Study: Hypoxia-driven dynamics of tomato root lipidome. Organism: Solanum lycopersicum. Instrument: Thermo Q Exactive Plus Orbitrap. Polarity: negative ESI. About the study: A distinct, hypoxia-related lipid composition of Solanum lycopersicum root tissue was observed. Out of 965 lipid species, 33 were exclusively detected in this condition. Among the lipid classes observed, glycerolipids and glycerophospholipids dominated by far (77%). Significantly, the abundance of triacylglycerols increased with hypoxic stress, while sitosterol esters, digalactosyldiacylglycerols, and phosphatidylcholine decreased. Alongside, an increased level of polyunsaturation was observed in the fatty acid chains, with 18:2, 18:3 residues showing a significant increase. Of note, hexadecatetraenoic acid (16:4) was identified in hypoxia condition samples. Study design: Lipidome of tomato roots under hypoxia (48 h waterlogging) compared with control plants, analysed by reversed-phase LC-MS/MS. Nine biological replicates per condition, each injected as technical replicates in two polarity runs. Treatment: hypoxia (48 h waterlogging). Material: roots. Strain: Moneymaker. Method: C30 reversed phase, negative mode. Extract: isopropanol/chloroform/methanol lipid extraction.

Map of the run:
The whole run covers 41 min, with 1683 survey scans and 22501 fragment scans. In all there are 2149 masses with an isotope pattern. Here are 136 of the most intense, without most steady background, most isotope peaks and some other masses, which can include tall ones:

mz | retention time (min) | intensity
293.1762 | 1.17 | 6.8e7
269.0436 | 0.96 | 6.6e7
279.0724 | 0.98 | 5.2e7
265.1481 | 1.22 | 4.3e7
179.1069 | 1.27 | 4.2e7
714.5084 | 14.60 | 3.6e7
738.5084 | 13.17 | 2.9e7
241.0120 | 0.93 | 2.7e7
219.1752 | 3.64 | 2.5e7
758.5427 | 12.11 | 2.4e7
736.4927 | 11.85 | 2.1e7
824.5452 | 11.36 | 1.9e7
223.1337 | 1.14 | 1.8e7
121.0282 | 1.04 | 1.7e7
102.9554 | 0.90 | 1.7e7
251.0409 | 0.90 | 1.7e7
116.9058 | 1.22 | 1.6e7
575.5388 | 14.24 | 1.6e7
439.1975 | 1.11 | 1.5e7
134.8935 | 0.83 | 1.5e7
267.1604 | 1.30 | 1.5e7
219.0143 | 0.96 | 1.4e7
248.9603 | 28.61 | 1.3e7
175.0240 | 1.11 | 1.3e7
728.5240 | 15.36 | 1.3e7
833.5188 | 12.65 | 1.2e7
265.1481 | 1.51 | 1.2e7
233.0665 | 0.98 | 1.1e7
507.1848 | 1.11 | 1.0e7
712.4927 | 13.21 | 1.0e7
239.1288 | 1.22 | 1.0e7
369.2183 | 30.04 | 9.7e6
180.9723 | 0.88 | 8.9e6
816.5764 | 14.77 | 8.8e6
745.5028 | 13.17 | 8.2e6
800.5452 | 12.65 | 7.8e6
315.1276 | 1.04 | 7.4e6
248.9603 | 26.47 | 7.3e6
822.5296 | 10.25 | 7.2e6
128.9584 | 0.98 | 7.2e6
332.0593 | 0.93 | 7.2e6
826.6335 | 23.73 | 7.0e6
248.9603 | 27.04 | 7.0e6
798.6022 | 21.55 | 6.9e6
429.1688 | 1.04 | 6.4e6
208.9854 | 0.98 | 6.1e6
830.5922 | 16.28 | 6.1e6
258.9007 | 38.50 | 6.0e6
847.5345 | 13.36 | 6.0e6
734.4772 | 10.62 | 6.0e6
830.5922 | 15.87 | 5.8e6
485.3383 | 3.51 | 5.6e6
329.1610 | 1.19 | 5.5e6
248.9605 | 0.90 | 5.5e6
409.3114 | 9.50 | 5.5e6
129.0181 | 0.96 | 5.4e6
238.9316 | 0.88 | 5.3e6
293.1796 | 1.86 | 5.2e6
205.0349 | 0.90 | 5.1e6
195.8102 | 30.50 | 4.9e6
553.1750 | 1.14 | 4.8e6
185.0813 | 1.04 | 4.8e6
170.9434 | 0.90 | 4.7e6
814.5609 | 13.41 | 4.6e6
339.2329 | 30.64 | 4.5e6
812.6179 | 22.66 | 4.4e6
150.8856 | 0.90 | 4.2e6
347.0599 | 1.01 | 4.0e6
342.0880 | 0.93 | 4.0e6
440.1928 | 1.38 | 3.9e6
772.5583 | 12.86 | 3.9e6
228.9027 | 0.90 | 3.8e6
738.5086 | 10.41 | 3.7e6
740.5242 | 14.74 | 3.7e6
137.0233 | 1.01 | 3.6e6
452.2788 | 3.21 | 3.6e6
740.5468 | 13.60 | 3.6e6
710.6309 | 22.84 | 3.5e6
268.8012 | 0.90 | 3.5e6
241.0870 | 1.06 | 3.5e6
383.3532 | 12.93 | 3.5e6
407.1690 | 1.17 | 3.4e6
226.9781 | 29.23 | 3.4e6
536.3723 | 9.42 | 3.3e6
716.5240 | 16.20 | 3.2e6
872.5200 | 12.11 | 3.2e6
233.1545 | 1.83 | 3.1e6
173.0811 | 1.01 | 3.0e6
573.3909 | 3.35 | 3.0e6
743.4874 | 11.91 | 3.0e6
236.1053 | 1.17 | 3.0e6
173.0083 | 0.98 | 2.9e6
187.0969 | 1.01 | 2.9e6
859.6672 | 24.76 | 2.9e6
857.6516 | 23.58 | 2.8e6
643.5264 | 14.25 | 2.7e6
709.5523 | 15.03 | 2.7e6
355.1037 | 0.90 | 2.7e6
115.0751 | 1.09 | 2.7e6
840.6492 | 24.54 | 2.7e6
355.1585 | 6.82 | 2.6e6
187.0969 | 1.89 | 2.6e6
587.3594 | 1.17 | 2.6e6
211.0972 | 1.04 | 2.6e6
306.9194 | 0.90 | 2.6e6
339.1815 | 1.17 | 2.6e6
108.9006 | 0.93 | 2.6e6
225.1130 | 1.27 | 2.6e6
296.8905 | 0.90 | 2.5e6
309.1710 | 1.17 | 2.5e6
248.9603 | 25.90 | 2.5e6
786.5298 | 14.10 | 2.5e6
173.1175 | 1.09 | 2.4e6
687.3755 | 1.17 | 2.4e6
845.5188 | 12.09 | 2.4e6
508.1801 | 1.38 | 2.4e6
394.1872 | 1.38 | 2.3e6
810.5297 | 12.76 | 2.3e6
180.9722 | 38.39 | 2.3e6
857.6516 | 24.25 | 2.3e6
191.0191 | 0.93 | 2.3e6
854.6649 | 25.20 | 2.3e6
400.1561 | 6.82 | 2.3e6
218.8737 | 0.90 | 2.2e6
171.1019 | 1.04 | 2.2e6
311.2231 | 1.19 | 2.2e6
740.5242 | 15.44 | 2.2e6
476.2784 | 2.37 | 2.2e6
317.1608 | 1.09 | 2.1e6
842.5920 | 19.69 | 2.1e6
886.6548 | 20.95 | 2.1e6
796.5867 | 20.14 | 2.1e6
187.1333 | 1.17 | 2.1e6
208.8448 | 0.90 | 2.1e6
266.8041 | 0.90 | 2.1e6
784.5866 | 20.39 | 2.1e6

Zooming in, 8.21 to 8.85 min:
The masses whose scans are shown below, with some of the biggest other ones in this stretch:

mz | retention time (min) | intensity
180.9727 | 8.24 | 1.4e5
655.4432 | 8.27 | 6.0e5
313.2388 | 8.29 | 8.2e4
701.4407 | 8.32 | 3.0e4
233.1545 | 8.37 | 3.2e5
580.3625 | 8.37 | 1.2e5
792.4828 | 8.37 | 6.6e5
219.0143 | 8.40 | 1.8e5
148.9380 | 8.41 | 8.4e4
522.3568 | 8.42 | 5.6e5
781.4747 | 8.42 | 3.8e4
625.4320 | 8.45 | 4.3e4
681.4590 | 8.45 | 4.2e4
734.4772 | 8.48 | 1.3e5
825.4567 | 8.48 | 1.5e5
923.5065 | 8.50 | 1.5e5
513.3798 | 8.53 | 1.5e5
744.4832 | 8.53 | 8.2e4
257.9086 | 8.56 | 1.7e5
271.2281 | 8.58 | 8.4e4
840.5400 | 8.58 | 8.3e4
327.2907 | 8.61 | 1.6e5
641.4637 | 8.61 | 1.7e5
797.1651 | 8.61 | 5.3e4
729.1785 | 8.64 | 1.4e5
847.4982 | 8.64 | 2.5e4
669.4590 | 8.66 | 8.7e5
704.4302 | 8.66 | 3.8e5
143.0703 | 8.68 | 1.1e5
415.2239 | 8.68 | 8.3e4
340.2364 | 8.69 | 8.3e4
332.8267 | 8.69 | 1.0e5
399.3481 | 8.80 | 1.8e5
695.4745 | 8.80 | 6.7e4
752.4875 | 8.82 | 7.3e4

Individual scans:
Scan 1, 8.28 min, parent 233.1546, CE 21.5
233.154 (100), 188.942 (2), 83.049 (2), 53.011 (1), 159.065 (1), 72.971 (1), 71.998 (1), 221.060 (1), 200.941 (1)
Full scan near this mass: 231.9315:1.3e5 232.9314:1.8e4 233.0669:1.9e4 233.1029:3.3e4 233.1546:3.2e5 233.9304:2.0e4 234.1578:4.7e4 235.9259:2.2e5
Tentative composition C15H21O2-. This ion alone may not settle the call.

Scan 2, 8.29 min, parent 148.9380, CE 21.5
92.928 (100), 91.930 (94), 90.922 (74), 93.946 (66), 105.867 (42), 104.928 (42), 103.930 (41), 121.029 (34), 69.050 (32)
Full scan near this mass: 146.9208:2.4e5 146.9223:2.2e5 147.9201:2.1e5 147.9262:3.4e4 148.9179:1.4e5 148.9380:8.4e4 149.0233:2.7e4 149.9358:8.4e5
Reads as inorganic or metal-containing ion. The spectrum may be mixed.

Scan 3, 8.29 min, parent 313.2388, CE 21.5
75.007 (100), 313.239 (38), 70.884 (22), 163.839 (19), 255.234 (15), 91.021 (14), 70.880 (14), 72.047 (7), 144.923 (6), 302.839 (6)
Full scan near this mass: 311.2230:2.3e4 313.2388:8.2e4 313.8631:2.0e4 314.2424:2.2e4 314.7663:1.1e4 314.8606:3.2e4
Likely formula C18H34O4 ([M-H]-, ion C18H33O4-).

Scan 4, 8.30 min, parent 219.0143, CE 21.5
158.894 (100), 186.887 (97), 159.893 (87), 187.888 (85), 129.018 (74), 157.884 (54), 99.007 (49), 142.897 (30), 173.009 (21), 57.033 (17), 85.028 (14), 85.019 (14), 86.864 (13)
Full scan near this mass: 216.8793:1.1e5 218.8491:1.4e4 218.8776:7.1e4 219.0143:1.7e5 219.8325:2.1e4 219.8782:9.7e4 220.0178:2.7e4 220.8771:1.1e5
Reads as inorganic or metal-containing ion.

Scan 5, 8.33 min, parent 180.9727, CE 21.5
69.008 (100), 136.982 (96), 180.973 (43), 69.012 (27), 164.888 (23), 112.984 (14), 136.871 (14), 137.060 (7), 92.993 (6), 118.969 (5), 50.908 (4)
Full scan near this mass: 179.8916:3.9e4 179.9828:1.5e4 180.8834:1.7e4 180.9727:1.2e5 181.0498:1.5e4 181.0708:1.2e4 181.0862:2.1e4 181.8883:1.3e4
Reads as inorganic or metal-containing ion. A better scan would help confirm this.

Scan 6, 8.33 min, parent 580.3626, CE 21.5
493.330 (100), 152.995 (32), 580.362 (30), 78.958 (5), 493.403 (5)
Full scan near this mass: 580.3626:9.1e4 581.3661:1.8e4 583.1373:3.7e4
Likely the lipid PS O-22:0 (C28H56NO9P, [M-H]-).
Peaks: 493.330: C25H50O7P-; 580.362: C28H55NO9P- (precursor)

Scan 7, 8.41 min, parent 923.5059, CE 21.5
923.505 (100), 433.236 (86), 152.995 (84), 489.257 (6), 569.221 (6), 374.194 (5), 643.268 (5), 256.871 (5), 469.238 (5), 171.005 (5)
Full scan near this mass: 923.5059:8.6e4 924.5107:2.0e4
DLCL 36:4, CCCCCC=CC=CCCCCCCCCC(=O)OCC(O)COP(=O)(O)OCC(O)COP(=O)(O)OCC(O)COC(=O)CCCCCCCCC=CC=CCCCCC or a close isomer (C45H82O15P2, [M-H]-). Likely class: Glycerophospholipids.
Peaks: 152.995: C3H6O5P-; 433.236: C21H38O7P-; 469.238: C31H33O4-; 923.505: C45H81O15P2- (precursor)
Possible structures for C45H82O15P2 [M-H]- (probability): DLCL 36:4, CCCCCC=CC=CCCCCCCCCC(=O)OCC(O)COP(=O)(O)OCC(O)COP(=O)(O)OCC(O)COC(=O)CCCCCCCCC=CC=CCCCCC 33%; none of these 67%

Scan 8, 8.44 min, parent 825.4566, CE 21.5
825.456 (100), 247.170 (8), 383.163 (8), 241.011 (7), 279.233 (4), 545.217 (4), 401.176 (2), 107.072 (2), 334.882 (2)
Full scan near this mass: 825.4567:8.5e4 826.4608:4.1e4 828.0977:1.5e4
PI 16:4_18:2, C43H71O13P, [M-H]-; phosphatidylinositol by its class-specific fragments.
Peaks: 107.072: C4H11O3-; 241.011: C6H10O8P-; 247.170: C16H23O2-; 279.233: C18H31O2-; 383.163: C19H28O6P-; 401.176: C26H25O4-; 825.456: C43H70O13P- (precursor)

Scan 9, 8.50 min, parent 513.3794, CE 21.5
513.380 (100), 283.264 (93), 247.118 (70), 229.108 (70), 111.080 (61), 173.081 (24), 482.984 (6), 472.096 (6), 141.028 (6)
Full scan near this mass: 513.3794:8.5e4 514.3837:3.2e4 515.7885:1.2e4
Composition C29H53O7-; not identified further. Likely class: Glycerolipids.
Peaks: 173.081: C8H13O4-; 229.108: C11H17O5-; 247.118: C11H19O6-; 283.264: C18H35O2-; 513.380: C29H53O7- (precursor)

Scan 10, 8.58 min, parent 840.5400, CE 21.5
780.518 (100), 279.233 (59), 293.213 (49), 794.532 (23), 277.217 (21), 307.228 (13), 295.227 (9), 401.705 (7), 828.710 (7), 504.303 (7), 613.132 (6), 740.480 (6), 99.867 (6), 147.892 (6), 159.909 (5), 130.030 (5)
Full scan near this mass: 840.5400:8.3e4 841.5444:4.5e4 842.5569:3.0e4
Composition C45H79NO11P-; not identified further. Likely class: Glycerophospholipids.
Peaks: 277.217: C18H29O2-; 279.233: C18H31O2-; 293.213: C18H29O3-; 307.228: C19H31O3-; 780.518: C43H75NO9P-; 794.532: C44H77NO9P-

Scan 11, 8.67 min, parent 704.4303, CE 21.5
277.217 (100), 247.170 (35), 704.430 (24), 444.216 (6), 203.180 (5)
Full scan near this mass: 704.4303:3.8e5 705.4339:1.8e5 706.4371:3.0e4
[M-H]- of PE 16:4_18:3, C39H64NO8P (rule-based lipid annotation).
Peaks: 203.180: C15H23-; 247.170: C16H23O2-; 277.217: C18H29O2-; 444.216: C21H35NO7P-; 704.430: C39H63NO8P- (precursor)

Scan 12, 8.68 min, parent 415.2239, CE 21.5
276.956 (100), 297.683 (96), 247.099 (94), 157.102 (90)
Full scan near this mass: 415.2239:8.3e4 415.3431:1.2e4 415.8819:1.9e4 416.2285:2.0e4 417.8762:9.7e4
Tentative composition C23H31N2O5-. Much of the strong signal is not assigned to this ion.

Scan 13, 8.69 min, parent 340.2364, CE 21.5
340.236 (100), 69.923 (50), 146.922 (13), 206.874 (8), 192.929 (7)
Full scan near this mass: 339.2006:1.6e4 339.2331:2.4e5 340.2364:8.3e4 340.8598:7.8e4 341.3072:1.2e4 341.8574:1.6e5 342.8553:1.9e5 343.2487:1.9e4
Tentative composition C23H31O2-. The selected precursor is its M+1 isotope peak.

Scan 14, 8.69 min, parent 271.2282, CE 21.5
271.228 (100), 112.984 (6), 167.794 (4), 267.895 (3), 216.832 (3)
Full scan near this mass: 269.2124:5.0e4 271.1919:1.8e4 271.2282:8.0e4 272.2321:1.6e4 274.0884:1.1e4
Tentative composition C16H31O3-. A better scan would help confirm this.

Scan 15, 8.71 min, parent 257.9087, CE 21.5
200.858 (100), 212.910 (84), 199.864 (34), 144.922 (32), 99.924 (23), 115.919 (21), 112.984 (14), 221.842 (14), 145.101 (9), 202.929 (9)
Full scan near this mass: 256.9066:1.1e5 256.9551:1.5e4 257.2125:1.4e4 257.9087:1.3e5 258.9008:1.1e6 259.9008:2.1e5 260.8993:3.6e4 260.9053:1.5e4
Reads as inorganic or metal-containing ion.

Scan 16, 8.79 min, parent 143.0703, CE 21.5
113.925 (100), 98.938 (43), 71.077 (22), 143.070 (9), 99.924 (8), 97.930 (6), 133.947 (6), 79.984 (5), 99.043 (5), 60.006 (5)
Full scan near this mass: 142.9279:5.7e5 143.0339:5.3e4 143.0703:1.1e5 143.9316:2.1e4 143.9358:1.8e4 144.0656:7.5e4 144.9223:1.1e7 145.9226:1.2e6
Reads as inorganic or metal-containing ion. A better scan would help confirm this. The spectrum may be mixed.

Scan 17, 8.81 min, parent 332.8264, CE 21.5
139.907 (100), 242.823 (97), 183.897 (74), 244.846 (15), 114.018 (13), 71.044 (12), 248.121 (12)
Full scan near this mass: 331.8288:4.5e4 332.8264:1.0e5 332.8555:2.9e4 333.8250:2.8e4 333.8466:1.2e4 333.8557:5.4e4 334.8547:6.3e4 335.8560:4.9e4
Reads as inorganic or metal-containing ion.

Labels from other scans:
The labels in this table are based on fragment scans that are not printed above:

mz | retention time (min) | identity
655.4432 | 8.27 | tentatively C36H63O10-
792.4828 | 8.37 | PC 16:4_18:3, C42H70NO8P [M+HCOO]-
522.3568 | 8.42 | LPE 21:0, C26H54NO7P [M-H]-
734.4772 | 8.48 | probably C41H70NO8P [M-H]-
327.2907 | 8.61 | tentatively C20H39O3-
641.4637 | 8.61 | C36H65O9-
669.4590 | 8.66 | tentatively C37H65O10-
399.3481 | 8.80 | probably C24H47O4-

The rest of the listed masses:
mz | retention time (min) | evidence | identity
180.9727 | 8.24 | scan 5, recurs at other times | probably an inorganic or metal-containing ion (perhaps background, or a peak's tail)
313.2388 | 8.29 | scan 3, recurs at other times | probably C18H34O4 [M-H]- (perhaps background, or a peak's tail)
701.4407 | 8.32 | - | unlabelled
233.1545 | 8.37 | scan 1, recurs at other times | tentatively C15H21O2- (perhaps background, or a peak's tail)
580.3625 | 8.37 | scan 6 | likely PS O-22:0, C28H56NO9P [M-H]-
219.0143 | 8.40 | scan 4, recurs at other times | probably an inorganic or metal-containing ion (perhaps background, or a peak's tail)
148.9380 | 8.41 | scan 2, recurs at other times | probably an inorganic or metal-containing ion (perhaps background, or a peak's tail)
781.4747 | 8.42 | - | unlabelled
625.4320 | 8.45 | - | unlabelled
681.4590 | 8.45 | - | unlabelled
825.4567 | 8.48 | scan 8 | PI 16:4_18:2, C43H71O13P [M-H]-
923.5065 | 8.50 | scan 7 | DLCL 36:4 or an isomer, C45H82O15P2 [M-H]-
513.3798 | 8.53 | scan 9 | C29H53O7-
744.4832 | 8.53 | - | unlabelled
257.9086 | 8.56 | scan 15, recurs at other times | probably an inorganic or metal-containing ion (perhaps background, or a peak's tail)
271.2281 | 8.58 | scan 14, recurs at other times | tentatively C16H31O3- (perhaps background, or a peak's tail)
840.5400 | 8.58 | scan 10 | C45H79NO11P-
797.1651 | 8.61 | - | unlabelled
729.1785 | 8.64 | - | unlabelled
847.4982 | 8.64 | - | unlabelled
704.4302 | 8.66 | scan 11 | PE 16:4_18:3, C39H64NO8P [M-H]-
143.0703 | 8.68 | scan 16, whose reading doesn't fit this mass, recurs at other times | unlabelled (perhaps background, or a peak's tail)
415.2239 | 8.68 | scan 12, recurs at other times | tentatively C23H31N2O5- (the spectrum may be mixed) (perhaps background, or a peak's tail)
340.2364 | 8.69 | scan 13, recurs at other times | perhaps an isotope peak of C23H31O2- (perhaps background, or a peak's tail)
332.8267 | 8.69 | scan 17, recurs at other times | probably an inorganic or metal-containing ion (perhaps background, or a peak's tail)
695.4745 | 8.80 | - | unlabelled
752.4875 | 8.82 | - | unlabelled